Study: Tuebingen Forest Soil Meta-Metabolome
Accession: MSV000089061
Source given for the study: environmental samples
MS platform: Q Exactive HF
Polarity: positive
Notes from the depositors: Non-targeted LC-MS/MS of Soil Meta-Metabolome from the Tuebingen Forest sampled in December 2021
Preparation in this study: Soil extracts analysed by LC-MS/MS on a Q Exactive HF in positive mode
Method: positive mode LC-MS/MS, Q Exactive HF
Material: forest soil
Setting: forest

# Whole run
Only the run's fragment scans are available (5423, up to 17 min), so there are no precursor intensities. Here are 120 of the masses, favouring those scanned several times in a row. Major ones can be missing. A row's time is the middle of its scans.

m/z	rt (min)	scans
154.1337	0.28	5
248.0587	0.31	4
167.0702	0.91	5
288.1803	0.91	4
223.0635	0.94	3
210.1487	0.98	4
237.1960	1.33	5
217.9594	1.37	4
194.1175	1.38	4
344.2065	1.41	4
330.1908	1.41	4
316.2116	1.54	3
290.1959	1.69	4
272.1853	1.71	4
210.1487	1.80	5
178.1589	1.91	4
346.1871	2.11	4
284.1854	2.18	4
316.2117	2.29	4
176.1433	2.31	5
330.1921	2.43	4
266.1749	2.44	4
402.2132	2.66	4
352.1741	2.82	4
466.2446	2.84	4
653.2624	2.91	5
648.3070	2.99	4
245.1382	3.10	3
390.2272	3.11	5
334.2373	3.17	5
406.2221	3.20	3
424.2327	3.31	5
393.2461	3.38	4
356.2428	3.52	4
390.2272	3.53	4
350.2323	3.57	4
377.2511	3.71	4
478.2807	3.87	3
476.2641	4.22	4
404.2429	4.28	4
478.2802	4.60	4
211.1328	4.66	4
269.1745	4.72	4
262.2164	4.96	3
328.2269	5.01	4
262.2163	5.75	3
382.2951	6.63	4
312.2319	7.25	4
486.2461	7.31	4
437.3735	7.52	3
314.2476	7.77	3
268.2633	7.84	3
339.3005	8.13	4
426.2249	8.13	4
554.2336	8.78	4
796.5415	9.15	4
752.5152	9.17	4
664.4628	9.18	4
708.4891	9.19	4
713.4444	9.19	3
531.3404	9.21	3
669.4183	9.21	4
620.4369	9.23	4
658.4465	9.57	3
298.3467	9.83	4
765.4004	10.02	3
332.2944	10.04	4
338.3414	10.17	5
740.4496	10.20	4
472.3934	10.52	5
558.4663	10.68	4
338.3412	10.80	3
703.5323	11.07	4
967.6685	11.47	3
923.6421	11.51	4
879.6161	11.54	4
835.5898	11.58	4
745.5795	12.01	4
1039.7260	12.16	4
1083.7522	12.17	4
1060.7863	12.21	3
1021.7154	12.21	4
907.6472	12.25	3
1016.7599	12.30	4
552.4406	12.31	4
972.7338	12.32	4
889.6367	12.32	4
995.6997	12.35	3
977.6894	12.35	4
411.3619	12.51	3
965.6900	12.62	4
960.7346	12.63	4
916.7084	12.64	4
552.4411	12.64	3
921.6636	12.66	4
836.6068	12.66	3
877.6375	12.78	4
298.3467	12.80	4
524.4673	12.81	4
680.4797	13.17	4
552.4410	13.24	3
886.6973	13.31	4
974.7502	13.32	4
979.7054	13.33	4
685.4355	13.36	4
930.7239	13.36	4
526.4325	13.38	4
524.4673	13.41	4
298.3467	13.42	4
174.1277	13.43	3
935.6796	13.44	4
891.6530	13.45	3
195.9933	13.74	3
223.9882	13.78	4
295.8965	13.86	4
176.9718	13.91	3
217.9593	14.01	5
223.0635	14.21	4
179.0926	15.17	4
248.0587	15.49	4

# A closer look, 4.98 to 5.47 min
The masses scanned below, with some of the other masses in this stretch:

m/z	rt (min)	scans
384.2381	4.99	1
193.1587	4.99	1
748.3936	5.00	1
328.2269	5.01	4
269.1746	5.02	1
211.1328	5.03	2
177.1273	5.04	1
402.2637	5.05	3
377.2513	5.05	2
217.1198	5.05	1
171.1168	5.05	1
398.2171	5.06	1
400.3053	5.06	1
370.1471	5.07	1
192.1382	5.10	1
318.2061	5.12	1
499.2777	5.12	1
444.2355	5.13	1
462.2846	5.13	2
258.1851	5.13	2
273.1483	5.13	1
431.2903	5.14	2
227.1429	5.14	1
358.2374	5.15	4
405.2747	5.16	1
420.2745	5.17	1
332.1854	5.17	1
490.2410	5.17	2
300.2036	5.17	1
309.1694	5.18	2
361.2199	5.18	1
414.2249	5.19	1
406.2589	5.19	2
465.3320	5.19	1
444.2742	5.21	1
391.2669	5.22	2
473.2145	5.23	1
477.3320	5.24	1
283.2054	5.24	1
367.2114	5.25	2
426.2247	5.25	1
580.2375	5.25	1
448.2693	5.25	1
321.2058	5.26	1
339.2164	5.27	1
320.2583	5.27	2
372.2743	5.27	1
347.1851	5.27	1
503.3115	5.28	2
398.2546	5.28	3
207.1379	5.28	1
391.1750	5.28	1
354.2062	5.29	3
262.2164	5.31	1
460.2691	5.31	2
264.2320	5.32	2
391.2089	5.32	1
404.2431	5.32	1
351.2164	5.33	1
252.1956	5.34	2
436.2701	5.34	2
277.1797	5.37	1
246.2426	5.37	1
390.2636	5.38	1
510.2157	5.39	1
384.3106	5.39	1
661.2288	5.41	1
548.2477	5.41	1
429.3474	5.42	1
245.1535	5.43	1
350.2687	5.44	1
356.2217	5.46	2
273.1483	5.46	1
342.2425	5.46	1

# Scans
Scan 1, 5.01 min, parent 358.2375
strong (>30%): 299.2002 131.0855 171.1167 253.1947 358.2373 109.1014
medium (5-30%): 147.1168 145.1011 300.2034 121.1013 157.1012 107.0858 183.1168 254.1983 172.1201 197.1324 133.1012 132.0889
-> Composition C22H32NO3+; not identified further. Confidence 0.99. Class: Prenol lipids.
Annotated peaks:
  107.0858 C8H11+
  109.1014 C8H13+
  183.1168 C14H15+
  197.1324 C15H17+
  253.1947 C19H25+
  299.2002 C20H27O2+
  358.2373 precursor

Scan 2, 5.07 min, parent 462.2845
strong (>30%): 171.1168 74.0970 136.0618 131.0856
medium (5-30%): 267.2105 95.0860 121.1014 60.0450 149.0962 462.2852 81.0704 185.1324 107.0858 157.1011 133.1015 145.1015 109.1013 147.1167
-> Composition C26H40NO6+; not identified further. Confidence 0.99.
Annotated peaks:
  81.0704 C6H9+
  95.0860 C7H11+
  107.0858 C8H11+
  109.1013 C8H13+
  149.0962 C10H13O+
  185.1324 C14H17+
  267.2105 C20H27+
  462.2852 precursor

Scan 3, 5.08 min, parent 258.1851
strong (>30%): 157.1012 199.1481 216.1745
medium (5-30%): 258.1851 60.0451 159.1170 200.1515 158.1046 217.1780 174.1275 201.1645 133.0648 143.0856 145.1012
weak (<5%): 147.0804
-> Composition C17H24NO+; not identified further. Confidence 0.93.
Annotated peaks:
  60.0451 C2H6NO+
  133.0648 C9H9O+
  143.0856 C11H11+
  147.0804 C10H11O+
  174.1275 C12H16N+
  199.1481 C15H19+
  201.1645 C15H21+
  216.1745 C15H22N+
  258.1851 precursor

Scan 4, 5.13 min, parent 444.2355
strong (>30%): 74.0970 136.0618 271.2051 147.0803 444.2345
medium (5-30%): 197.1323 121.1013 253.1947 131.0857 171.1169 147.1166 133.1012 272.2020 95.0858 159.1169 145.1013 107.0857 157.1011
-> Ion formula probably C23H35NNaO6+. This ion alone may not settle the call. Confidence 0.82.
Annotated peaks:
  74.0970 C4H12N+
  95.0858 C7H11+
  107.0857 C8H11+
  147.0803 C10H11O+
  197.1323 C15H17+
  253.1947 C19H25+
  271.2051 C19H27O+
  272.2020 C18H26NO+
  444.2345 precursor

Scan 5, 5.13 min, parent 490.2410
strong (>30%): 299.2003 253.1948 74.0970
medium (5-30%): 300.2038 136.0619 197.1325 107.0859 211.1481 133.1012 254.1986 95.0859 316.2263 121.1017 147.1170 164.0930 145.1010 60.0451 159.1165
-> Fragments with one fitting formula: 164.0930 C7H10N5+, 107.0859 C8H11+, 95.0859 C7H11+.

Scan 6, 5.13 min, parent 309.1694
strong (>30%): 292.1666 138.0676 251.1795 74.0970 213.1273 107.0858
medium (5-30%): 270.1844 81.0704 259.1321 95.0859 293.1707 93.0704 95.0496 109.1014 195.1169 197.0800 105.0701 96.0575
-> Ion C17H25O5+, likely [M+H]+ of C17H24O5; structure open. Confidence 0.78.
Annotated peaks:
  81.0704 C6H9+
  93.0704 C7H9+
  95.0496 C6H7O+
  95.0859 C7H11+
  105.0701 C8H9+
  107.0858 C8H11+
  109.1014 C8H13+
  138.0676 C8H10O2+•
  195.1169 C15H15+
  213.1273 C15H17O+
  292.1666 C17H24O4+•

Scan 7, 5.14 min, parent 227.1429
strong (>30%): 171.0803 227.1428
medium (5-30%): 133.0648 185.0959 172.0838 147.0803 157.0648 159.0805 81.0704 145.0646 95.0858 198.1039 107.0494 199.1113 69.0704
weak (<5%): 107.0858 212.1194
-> Composition C16H19O+; not identified further. Confidence 1.00.
Annotated peaks:
  69.0704 C5H9+
  81.0704 C6H9+
  95.0858 C7H11+
  107.0494 C7H7O+
  107.0858 C8H11+
  133.0648 C9H9O+
  145.0646 C10H9O+
  147.0803 C10H11O+
  157.0648 C11H9O+
  159.0805 C11H11O+
  171.0803 C12H11O+
  185.0959 C13H13O+
  199.1113 C14H15O+
  227.1428 precursor

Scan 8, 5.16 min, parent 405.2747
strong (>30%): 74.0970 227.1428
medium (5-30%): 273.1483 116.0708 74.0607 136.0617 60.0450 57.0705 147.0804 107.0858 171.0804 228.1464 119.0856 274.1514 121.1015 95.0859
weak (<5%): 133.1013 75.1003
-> Ion formula probably C23H37N2O4+. This ion alone may not settle the call. Confidence 0.66.
Annotated peaks:
  57.0705 C4H9+
  60.0450 C2H6NO+
  74.0607 C3H8NO+
  74.0970 C4H12N+
  95.0859 C7H11+
  107.0858 C8H11+
  116.0708 C5H10NO2+
  119.0856 C9H11+
  147.0804 C10H11O+
  171.0804 C12H11O+
  227.1428 C16H19O+
  273.1483 C17H21O3+

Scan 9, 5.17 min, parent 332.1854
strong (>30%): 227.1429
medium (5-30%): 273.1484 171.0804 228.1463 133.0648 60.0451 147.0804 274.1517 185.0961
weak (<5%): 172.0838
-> Composition C19H26NO4+; not identified further. Confidence 0.99.
Annotated peaks:
  133.0648 C9H9O+
  147.0804 C10H11O+
  171.0804 C12H11O+
  185.0961 C13H13O+
  227.1429 C16H19O+
  273.1484 C17H21O3+

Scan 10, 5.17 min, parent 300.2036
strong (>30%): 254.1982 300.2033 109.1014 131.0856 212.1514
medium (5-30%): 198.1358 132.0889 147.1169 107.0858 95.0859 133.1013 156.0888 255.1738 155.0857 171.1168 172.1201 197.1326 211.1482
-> Composition C20H27O2+; not identified further. What was isolated is the M+1 isotope of that ion. Confidence 0.97.

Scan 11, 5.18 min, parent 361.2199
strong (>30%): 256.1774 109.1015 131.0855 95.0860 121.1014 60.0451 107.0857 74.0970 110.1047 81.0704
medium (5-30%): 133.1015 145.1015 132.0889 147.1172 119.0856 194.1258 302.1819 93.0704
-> Ion formula probably C21H30NO4+. What was isolated is the M+1 isotope of that ion. Confidence 0.73.

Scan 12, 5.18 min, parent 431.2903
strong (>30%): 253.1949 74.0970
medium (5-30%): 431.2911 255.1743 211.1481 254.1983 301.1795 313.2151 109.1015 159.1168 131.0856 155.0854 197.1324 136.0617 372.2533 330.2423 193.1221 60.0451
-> Ion formula probably C25H39N2O4+. Confidence 0.66.
Annotated peaks:
  60.0451 C2H6NO+
  74.0970 C4H12N+
  109.1015 C8H13+
  155.0854 C12H11+
  193.1221 C12H17O2+
  197.1324 C15H17+
  211.1481 C16H19+
  253.1949 C19H25+
  255.1743 C18H23O+
  301.1795 C19H25O3+
  330.2423 C21H32NO2+
  372.2533 C23H34NO3+
  431.2911 precursor

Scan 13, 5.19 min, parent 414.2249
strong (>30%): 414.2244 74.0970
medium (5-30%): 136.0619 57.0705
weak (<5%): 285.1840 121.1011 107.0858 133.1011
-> Composition C22H33NNaO5+; not identified further. This ion alone may not settle the call. Confidence 0.98.
Annotated peaks:
  57.0705 C4H9+
  74.0970 C4H12N+
  107.0858 C8H11+
  414.2244 precursor

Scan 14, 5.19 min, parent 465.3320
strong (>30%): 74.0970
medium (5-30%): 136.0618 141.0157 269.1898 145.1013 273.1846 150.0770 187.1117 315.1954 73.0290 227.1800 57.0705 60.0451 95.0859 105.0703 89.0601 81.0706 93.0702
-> Ion formula probably C26H45N2O5+. This ion alone may not settle the call. Confidence 0.80.
Annotated peaks:
  57.0705 C4H9+
  60.0451 C2H6NO+
  73.0290 C3H5O2+
  74.0970 C4H12N+
  81.0706 C6H9+
  93.0702 C7H9+
  95.0859 C7H11+
  105.0703 C8H9+
  150.0770 C5H12NO4+
  187.1117 C13H15O+
  227.1800 C17H23+
  273.1846 C18H25O2+

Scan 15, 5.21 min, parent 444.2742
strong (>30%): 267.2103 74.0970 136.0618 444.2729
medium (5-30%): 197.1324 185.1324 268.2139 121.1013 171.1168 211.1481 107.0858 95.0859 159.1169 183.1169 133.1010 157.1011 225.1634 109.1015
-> Ion formula probably C26H38NO5+. Confidence 0.79.
Annotated peaks:
  74.0970 C4H12N+
  95.0859 C7H11+
  107.0858 C8H11+
  109.1015 C8H13+
  183.1169 C14H15+
  185.1324 C14H17+
  197.1324 C15H17+
  211.1481 C16H19+
  225.1634 C17H21+
  267.2103 C20H27+
  444.2729 precursor

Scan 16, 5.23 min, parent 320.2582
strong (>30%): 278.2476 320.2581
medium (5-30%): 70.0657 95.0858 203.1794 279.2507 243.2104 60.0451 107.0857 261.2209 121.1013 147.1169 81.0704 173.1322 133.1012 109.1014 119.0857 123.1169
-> Ion C20H34NO2+, likely [M+H]+ of C20H33NO2; structure open. Confidence 0.83.
Annotated peaks:
  60.0451 C2H6NO+
  70.0657 C4H8N+
  81.0704 C6H9+
  95.0858 C7H11+
  107.0857 C8H11+
  109.1014 C8H13+
  119.0857 C9H11+
  203.1794 C15H23+
  243.2104 C18H27+
  261.2209 C18H29O+
  278.2476 C18H32NO+
  320.2581 precursor

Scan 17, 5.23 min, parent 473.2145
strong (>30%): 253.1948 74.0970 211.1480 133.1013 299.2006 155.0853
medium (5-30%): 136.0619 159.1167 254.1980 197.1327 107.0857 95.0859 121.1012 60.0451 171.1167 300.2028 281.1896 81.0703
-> Fragments with one fitting formula: 155.0853 C12H11+, 107.0857 C8H11+, 95.0859 C7H11+, 81.0703 C6H9+, 74.0970 C4H12N+.

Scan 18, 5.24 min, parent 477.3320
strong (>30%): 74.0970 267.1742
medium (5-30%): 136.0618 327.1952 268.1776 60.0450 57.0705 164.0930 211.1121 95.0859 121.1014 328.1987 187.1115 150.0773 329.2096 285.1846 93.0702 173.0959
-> Fragments with one fitting formula: 173.0959 C12H13O+, 164.0930 C7H10N5+, 150.0773 C6H8N5+, 95.0859 C7H11+, 93.0702 C7H9+, 74.0970 C4H12N+.

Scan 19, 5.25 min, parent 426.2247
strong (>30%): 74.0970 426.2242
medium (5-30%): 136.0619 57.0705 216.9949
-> Composition C23H33NNaO5+; not identified further. This ion alone may not settle the call. Confidence 0.96.
Annotated peaks:
  57.0705 C4H9+
  74.0970 C4H12N+
  426.2242 precursor

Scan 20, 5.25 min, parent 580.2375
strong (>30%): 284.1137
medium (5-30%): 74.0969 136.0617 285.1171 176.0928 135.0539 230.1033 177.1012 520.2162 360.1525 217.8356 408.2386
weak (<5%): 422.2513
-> Fragments with one fitting formula: 74.0969 C4H12N+.

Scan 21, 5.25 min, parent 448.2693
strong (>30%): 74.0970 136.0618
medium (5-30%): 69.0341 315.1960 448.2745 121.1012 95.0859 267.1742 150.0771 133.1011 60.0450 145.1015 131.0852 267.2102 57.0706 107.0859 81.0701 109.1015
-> Ion formula probably C25H38NO6+. This scan alone may not settle the call. Confidence 0.82.
Annotated peaks:
  57.0706 C4H9+
  69.0341 C4H5O+
  81.0701 C6H9+
  95.0859 C7H11+
  107.0859 C8H11+
  109.1015 C8H13+
  150.0771 C5H12NO4+
  267.1742 C19H23O+
  267.2102 C20H27+
  315.1960 C20H27O3+
  448.2745 precursor

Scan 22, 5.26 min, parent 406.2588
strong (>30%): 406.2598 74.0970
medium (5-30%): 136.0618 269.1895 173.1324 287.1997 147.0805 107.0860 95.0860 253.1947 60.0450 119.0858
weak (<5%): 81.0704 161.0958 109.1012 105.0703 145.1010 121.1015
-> Ion formula probably C23H36NO5+. Confidence 0.88.
Annotated peaks:
  60.0450 C2H6NO+
  74.0970 C4H12N+
  81.0704 C6H9+
  95.0860 C7H11+
  105.0703 C8H9+
  107.0860 C8H11+
  109.1012 C8H13+
  119.0858 C9H11+
  147.0805 C10H11O+
  161.0958 C11H13O+
  253.1947 C19H25+
  269.1895 C19H25O+
  406.2598 precursor

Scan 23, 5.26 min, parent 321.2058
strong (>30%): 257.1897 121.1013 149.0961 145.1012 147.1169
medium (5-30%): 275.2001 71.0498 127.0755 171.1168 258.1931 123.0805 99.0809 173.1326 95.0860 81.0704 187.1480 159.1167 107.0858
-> Ion C19H29O4+, likely [M+H]+ of C19H28O4; structure open. Confidence 0.70.
Annotated peaks:
  71.0498 C4H7O+
  81.0704 C6H9+
  95.0860 C7H11+
  99.0809 C6H11O+
  107.0858 C8H11+
  123.0805 C8H11O+
  127.0755 C7H11O2+
  149.0961 C10H13O+
  187.1480 C14H19+
  257.1897 C18H25O+
  275.2001 C18H27O2+

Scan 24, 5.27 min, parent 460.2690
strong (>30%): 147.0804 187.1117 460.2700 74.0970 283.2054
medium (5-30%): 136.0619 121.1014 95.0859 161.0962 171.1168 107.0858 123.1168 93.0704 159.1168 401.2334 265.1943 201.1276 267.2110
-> Ion formula probably C26H38NO6+. Confidence 0.82.
Annotated peaks:
  74.0970 C4H12N+
  93.0704 C7H9+
  95.0859 C7H11+
  107.0858 C8H11+
  147.0804 C10H11O+
  161.0962 C11H13O+
  187.1117 C13H15O+
  201.1276 C14H17O+
  267.2110 C20H27+
  283.2054 C20H27O+
  401.2334 C24H33O5+
  460.2700 precursor

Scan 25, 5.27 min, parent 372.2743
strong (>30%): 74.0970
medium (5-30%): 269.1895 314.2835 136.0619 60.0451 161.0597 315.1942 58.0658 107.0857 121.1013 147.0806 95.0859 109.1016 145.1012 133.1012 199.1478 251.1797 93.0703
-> Ion formula probably C20H38NO5+. Confidence 0.77.
Annotated peaks:
  93.0703 C7H9+
  95.0859 C7H11+
  107.0857 C8H11+
  109.1016 C8H13+
  147.0806 C10H11O+
  161.0597 C10H9O2+
  199.1478 C15H19+
  269.1895 C19H25O+

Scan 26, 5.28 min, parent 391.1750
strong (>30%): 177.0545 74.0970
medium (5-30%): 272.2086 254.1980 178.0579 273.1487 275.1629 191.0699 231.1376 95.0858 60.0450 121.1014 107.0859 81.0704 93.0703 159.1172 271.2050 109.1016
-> Ion C21H27O7+, likely [M+H]+ of C21H26O7; structure open. Confidence 0.91.
Annotated peaks:
  81.0704 C6H9+
  93.0703 C7H9+
  95.0858 C7H11+
  107.0859 C8H11+
  109.1016 C8H13+
  177.0545 C10H9O3+
  191.0699 C11H11O3+
  231.1376 C15H19O2+
  273.1487 C17H21O3+

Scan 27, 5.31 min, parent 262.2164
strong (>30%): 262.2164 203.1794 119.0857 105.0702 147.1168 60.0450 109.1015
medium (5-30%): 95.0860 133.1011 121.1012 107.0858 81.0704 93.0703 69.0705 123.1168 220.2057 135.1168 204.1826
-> Composition C17H28NO+; not identified further. Confidence 0.99.
Annotated peaks:
  60.0450 C2H6NO+
  69.0705 C5H9+
  81.0704 C6H9+
  93.0703 C7H9+
  95.0860 C7H11+
  105.0702 C8H9+
  107.0858 C8H11+
  109.1015 C8H13+
  119.0857 C9H11+
  203.1794 C15H23+
  220.2057 C15H26N+
  262.2164 precursor

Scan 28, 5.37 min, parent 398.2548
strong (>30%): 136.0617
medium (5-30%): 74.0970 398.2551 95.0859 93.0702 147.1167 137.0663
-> Fragments with one fitting formula: 95.0859 C7H11+, 93.0702 C7H9+, 74.0970 C4H12N+.

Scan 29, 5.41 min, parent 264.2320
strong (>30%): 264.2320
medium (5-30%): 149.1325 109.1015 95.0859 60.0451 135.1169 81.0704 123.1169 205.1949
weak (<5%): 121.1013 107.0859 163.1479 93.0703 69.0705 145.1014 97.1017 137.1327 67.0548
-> Composition C17H30NO+; not identified further. Confidence 1.00.
Annotated peaks:
  60.0451 C2H6NO+
  67.0548 C5H7+
  69.0705 C5H9+
  81.0704 C6H9+
  93.0703 C7H9+
  95.0859 C7H11+
  97.1017 C7H13+
  107.0859 C8H11+
  109.1015 C8H13+
  137.1327 C10H17+
  149.1325 C11H17+
  163.1479 C12H19+
  205.1949 C15H25+
  264.2320 precursor

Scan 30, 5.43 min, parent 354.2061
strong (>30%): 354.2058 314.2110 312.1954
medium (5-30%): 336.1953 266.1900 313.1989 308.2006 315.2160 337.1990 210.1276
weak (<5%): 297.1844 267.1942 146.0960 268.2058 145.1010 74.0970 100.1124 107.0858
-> Composition C22H28NO3+; not identified further. Confidence 1.00.
Annotated peaks:
  74.0970 C4H12N+
  100.1124 C6H14N+
  107.0858 C8H11+
  146.0960 C10H12N+
  210.1276 C15H16N+
  266.1900 C19H24N+
  268.2058 C19H26N+
  297.1844 C20H25O2+
  308.2006 C21H26NO+
  312.1954 C20H26NO2+
  336.1953 C22H26NO2+
  354.2058 precursor

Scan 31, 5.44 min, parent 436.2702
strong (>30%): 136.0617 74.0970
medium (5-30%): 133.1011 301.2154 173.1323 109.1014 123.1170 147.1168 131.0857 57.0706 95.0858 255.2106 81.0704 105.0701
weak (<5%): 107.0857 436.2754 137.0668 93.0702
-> Fragments with one fitting formula: 109.1014 C8H13+, 105.0701 C8H9+, 95.0858 C7H11+, 81.0704 C6H9+, 74.0970 C4H12N+.

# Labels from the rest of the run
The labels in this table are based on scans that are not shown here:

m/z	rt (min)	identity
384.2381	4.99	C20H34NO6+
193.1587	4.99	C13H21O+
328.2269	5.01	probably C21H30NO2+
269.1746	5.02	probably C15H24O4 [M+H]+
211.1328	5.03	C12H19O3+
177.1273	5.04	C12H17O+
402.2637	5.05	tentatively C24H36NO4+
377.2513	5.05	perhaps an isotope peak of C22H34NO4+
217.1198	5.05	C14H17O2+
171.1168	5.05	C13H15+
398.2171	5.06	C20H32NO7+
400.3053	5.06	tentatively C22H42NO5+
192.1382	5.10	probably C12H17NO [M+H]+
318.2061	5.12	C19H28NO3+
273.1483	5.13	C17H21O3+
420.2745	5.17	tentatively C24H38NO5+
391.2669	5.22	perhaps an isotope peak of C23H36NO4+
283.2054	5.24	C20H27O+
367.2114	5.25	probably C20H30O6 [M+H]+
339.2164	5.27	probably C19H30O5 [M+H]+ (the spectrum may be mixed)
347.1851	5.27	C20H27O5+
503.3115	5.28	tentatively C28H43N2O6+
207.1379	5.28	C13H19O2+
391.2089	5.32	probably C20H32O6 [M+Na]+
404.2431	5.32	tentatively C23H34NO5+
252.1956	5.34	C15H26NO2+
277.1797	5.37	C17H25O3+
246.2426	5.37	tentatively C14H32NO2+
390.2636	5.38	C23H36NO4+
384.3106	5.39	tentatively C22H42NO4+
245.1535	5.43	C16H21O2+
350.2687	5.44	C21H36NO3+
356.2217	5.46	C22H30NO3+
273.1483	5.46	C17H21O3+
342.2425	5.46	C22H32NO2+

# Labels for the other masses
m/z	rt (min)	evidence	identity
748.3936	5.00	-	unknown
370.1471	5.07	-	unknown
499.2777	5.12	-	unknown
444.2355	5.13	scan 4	tentatively C23H35NNaO6+
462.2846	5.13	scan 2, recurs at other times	C26H40NO6+ (perhaps background, or a peak's tail)
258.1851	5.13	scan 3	C17H24NO+
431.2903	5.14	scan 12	tentatively C25H39N2O4+
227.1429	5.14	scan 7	C16H19O+
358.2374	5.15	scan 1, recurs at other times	C22H32NO3+ (perhaps background, or a peak's tail)
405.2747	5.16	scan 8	tentatively C23H37N2O4+
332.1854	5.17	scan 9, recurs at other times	C19H26NO4+ (perhaps background, or a peak's tail)
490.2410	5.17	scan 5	unknown
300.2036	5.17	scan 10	perhaps an isotope peak of C20H27O2+
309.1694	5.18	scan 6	probably C17H24O5 [M+H]+
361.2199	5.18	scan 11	perhaps an isotope peak of C21H30NO4+
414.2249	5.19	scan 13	probably C22H33NNaO5+
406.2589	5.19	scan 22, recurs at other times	tentatively C23H36NO5+ (perhaps background, or a peak's tail)
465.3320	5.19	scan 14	tentatively C26H45N2O5+
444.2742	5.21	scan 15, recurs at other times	tentatively C26H38NO5+ (perhaps background, or a peak's tail)
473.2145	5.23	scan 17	unknown
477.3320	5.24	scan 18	unknown
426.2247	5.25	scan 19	probably C23H33NNaO5+
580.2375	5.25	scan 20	unknown
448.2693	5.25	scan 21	tentatively C25H38NO6+
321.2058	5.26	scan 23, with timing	probably [M+H-H2O]+ of the molecule that gives 339.2164 (C19H30O5)
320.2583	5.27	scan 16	probably C20H33NO2 [M+H]+
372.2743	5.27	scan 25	tentatively C20H38NO5+
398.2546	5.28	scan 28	unknown
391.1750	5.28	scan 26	probably C21H26O7 [M+H]+
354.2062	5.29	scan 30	C22H28NO3+
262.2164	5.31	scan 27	C17H28NO+
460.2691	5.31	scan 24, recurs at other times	tentatively C26H38NO6+ (perhaps background, or a peak's tail)
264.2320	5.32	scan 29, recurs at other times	C17H30NO+ (perhaps background, or a peak's tail)
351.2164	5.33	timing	probably [M+H-H2O]+ of the molecule that gives 391.2089 (C20H32O6)
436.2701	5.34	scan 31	unknown
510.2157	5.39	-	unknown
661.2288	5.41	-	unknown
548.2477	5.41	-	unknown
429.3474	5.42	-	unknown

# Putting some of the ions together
- At 5.27 min, 2 masses probably come from one molecule, C19H30O5: 339.2164 [M+H]+ and 321.2058 [M+H-H2O]+.
- At 5.32 min, 2 masses probably come from one molecule, C20H32O6: 391.2089 [M+Na]+ and 351.2164 [M+H-H2O]+.